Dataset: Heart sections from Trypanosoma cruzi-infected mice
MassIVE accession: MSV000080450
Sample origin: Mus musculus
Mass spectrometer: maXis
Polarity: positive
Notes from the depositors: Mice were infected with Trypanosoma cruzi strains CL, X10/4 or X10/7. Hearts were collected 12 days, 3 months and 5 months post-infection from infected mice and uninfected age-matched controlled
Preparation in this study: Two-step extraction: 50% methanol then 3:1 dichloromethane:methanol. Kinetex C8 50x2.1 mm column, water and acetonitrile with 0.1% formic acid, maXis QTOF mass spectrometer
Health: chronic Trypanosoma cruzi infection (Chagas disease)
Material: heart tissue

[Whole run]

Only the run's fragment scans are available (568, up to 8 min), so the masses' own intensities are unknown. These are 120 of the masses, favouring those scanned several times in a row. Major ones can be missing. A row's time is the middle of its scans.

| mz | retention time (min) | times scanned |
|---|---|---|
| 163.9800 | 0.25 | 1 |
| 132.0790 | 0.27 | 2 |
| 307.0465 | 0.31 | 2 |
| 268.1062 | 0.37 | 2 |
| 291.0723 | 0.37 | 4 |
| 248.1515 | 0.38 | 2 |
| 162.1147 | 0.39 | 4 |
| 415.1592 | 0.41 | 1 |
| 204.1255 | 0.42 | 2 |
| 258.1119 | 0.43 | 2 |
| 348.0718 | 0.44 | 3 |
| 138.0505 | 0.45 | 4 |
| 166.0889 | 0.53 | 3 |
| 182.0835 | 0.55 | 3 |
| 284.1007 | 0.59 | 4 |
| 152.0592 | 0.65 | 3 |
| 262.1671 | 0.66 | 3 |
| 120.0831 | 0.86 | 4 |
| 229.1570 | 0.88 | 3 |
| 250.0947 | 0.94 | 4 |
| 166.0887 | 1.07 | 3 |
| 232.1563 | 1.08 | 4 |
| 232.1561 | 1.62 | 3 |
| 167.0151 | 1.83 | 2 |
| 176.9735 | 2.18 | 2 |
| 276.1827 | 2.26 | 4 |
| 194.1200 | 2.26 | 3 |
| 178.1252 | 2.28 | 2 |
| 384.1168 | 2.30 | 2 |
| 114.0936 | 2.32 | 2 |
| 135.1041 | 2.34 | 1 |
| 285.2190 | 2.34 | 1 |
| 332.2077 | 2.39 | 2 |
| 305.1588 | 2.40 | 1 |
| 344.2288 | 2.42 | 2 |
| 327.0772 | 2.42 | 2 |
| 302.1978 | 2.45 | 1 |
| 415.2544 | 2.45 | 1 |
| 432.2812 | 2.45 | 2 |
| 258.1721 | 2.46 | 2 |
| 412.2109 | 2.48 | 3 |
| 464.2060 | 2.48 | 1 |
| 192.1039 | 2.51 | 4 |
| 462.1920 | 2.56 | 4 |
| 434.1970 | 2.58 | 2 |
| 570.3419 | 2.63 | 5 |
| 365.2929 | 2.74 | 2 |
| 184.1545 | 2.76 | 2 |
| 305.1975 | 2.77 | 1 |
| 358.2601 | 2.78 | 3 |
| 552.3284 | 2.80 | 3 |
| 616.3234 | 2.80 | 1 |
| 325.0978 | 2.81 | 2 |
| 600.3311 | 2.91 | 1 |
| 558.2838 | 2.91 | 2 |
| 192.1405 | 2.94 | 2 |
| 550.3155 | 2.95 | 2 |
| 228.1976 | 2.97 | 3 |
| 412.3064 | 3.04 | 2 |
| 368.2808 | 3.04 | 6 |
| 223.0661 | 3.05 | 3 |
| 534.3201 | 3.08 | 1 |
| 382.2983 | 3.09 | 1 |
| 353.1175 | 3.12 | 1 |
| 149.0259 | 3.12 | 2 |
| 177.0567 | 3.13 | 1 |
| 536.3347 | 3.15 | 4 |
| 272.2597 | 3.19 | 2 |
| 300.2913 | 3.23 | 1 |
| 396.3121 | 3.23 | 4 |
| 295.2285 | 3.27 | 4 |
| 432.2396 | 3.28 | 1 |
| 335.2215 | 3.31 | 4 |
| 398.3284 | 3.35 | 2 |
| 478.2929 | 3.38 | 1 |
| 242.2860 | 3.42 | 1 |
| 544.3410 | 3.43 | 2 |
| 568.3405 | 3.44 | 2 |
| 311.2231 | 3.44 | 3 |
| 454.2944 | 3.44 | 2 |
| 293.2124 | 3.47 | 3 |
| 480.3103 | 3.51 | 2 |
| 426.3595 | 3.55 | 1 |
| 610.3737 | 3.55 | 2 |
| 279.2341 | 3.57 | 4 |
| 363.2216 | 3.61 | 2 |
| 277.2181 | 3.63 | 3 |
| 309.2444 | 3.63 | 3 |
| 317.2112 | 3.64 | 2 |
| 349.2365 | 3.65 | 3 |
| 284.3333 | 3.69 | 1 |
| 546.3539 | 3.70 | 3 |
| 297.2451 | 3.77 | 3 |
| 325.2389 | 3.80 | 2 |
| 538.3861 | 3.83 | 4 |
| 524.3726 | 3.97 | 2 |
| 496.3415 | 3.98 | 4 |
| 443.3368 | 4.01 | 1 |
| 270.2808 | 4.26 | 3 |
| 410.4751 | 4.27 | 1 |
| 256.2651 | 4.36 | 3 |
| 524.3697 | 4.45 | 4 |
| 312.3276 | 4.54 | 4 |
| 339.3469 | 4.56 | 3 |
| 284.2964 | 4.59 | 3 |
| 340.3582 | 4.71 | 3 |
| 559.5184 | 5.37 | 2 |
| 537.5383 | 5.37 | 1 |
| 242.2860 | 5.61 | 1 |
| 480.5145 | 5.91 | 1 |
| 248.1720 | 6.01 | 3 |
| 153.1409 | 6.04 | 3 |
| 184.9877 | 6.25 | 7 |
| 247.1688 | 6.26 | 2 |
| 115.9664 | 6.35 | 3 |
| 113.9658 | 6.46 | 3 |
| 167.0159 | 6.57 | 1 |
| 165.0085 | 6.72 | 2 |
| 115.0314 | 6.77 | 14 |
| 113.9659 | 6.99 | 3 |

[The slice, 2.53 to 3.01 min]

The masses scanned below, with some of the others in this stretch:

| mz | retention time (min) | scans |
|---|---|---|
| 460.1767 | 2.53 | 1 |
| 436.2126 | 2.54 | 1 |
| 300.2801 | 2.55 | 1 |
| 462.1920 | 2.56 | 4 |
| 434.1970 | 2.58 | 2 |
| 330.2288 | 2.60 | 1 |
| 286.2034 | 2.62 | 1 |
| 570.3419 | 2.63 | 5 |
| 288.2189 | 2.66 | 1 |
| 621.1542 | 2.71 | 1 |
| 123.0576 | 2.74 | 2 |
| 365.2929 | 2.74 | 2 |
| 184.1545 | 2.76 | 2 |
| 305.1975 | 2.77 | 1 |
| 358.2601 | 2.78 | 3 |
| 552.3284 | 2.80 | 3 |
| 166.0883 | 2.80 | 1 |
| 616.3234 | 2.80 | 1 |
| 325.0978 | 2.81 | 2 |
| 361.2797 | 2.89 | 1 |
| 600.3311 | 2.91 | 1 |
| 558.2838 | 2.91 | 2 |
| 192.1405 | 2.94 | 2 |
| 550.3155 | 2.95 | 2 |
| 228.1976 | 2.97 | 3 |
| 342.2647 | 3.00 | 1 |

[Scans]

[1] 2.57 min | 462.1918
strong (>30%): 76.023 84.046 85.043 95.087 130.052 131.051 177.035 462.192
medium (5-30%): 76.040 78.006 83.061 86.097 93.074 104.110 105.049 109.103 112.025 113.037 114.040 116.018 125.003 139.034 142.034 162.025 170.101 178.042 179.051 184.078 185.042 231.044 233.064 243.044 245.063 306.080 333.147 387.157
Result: Likely formula C19H31N3O8S ([M+H]+, ion C19H32N3O8S+). Class: Carboxylic acids and derivatives.
Peak assignments:
- m/z 76.023 C2H6NS+
- m/z 76.040 C2H6NO2+
- m/z 83.061 C4H7N2+
- m/z 84.046 C4H6NO+
- m/z 86.097 C5H12N+
- m/z 105.049 C3H9N2S+
- m/z 112.025 CH6NO5+
- m/z 142.034 C2H8NO6+
- m/z 170.101 C9H16NS+
- m/z 245.063 C14H13O2S+
- m/z 333.147 C14H25N2O5S+ (loss of C5H7NO3)
- m/z 387.157 C17H27N2O6S+ (loss of C2H5NO2)
- m/z 462.192 C19H32N3O8S+ precursor
Structure candidates for C19H31N3O8S [M+H]+, most likely first:
- CCCCCC1OC(=O)CC1SCC(NC(=O)CCC(N)C(=O)O)C(=O)NCC(=O)O (in silico), p=0.08
- CCCCC=CC(CC(=O)O)SCC(NC(=O)CCC(N)C(=O)O)C(=O)NCC(=O)O (in silico), p=0.03
- none of these, p=0.89

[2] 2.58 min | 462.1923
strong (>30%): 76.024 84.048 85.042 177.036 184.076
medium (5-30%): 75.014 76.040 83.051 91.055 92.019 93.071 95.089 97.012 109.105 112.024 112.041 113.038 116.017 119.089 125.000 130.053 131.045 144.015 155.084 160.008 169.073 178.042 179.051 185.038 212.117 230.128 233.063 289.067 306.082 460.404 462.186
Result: Low-mass fragments fit 93.071 C7H9+, 91.055 C7H7+, 76.040 C2H6NO2+.

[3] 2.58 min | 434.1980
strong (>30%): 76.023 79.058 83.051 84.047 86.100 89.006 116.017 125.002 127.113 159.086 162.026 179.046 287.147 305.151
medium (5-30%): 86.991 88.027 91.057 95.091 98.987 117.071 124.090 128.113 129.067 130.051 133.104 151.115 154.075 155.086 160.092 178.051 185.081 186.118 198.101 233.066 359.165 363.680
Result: Likely formula C18H31N3O7S ([M+H]+, ion C18H32N3O7S+). This scan alone may not settle the call.
Peak assignments:
- m/z 76.023 C2H6NS+
- m/z 86.991 C3H3OS+
- m/z 89.006 C3H5OS+
- m/z 91.057 C4H11S+
- m/z 116.017 C4H6NOS+
- m/z 117.071 C9H9+
- m/z 127.113 C8H15O+
- m/z 129.067 C5H9N2O2+
- m/z 130.051 C5H8NO3+
- m/z 133.104 C7H17S+
- m/z 155.086 C12H11+
- m/z 159.086 C8H15OS+
- m/z 178.051 C9H8NO3+
- m/z 179.046 C8H7N2O3+
- m/z 185.081 C9H13O4+
- m/z 198.101 C12H12N3+
- m/z 233.066 C9H13O7+
- m/z 287.147 C14H23O6+ (loss of C4H9N3OS)
- m/z 359.165 C16H27N2O5S+ (loss of C2H5NO2)
Structure candidates for C18H31N3O7S [M+H]+, most likely first:
- CCCCCC(=O)CCSCC(NC(=O)CCC(N)C(=O)O)C(=O)NCC(=O)O (in silico), p=0.13
- CCCCCC(CC=O)SCC(NC(=O)CCC(N)C(=O)O)C(=O)NCC(=O)O, p=0.10
- none of these, p=0.77

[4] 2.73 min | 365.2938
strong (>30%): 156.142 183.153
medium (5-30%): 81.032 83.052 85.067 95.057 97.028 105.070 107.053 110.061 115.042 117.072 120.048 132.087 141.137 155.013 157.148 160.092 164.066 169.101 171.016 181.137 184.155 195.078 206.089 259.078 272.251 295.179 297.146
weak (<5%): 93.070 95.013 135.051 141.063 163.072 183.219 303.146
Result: Ion formula C20H37N4O2+; adduct and structure open. This scan alone may not settle the call. Much of the strong signal is not assigned to this ion.

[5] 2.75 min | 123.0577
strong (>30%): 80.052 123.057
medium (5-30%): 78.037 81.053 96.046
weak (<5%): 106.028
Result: Precursor loses HCN to 96.046, HNCO to 80.052, CH3NO to 78.037.

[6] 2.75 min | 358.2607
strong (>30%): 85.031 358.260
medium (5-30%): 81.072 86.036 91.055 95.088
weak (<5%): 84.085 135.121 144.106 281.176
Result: Best ion formula, uncertain: C19H36NO5+. This scan alone may not settle the call. Much of the strong signal is not assigned to this ion.

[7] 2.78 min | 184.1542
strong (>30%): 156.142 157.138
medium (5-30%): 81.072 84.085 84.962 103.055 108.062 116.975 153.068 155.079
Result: Likely inorganic or metal-containing ion. This scan alone may not settle the call.

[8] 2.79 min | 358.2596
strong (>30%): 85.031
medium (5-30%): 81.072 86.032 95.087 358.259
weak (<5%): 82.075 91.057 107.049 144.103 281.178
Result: Ion formula C19H36NO5+; adduct and structure open. This scan alone may not settle the call. Much of the strong signal is not assigned to this ion.

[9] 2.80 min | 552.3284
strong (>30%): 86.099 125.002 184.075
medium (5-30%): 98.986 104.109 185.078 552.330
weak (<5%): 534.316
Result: A weak lead: PC 18:1;O, C26H50NO9P, [M+H]+.

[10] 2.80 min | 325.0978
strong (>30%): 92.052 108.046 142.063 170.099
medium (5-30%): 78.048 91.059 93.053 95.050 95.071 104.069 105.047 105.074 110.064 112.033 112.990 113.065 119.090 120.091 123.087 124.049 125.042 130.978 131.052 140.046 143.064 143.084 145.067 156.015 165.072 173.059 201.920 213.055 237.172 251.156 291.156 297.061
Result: Ranked ion formulas (unconfirmed): C13H17N4O4S+, score 0.08. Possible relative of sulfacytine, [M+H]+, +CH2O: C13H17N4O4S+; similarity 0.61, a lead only.

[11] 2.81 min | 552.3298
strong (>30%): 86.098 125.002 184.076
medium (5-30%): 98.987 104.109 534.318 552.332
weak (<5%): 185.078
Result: A weak lead: PC 18:1;O, C26H50NO9P, [M+H]+.
Peak assignments:
- m/z 104.109 C5H14NO+
- m/z 184.076 C12H10NO+
- m/z 534.318 C26H49NO8P+ (loss of H2O)
- m/z 552.332 C26H51NO9P+ precursor

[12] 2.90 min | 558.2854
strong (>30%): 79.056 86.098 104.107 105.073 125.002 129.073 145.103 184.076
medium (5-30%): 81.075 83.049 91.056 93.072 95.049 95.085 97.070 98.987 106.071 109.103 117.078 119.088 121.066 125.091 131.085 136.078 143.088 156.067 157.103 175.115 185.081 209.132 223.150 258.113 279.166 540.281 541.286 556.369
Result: Low-mass fragments fit 109.103 C8H13+, 104.107 C5H14NO+.

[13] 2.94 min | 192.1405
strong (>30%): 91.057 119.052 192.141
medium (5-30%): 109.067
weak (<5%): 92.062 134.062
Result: Best ion formula, uncertain: C12H18NO+. This scan alone may not settle the call. Much of the strong signal is not assigned to this ion.

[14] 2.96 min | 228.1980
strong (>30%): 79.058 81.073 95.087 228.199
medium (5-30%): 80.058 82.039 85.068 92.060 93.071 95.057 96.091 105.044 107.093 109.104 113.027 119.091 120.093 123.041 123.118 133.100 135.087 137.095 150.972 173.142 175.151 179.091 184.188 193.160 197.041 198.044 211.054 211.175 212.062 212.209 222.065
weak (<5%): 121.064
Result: Ion formula C13H26NO2+; adduct and structure open. This scan alone may not settle the call. Much of the strong signal is not assigned to this ion.

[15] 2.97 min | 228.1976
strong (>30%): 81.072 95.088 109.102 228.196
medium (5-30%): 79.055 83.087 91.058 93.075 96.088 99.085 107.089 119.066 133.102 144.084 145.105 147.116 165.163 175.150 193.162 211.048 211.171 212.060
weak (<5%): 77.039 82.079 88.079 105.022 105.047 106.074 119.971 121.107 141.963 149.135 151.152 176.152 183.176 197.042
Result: Best ion formula, uncertain: C13H26NO2+. Much of the strong signal is not assigned to this ion.

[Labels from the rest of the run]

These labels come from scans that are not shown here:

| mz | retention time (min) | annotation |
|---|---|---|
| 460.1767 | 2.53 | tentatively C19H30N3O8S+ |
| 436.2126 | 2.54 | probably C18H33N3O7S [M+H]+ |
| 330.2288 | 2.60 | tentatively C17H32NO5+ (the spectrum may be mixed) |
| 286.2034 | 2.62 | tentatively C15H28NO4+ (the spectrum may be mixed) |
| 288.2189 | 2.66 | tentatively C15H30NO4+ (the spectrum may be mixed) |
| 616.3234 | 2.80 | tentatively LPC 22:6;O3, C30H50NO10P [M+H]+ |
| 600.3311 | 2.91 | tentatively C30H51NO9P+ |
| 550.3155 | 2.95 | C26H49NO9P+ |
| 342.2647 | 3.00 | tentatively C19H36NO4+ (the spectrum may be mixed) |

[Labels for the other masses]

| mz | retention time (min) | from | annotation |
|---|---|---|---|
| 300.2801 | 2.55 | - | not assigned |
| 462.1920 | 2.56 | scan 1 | probably C19H31N3O8S [M+H]+ |
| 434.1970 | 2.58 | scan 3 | probably C18H31N3O7S [M+H]+ |
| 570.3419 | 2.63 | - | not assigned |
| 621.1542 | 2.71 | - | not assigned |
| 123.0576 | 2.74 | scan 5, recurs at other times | not assigned (perhaps background, or a peak's tail) |
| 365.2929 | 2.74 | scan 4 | probably C20H37N4O2+ (the spectrum may be mixed) |
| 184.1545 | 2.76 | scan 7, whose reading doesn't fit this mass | not assigned |
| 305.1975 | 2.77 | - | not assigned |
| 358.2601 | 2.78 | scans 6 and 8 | tentatively C19H36NO5+ (the spectrum may be mixed) |
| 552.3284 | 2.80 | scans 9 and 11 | tentatively PC 18:1;O, C26H50NO9P [M+H]+ |
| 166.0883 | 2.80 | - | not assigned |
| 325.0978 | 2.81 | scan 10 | not assigned |
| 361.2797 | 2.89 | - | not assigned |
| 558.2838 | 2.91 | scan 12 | not assigned |
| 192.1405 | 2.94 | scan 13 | tentatively C12H18NO+ (the spectrum may be mixed) |
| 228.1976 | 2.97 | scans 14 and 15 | probably C13H26NO2+ (the spectrum may be mixed) |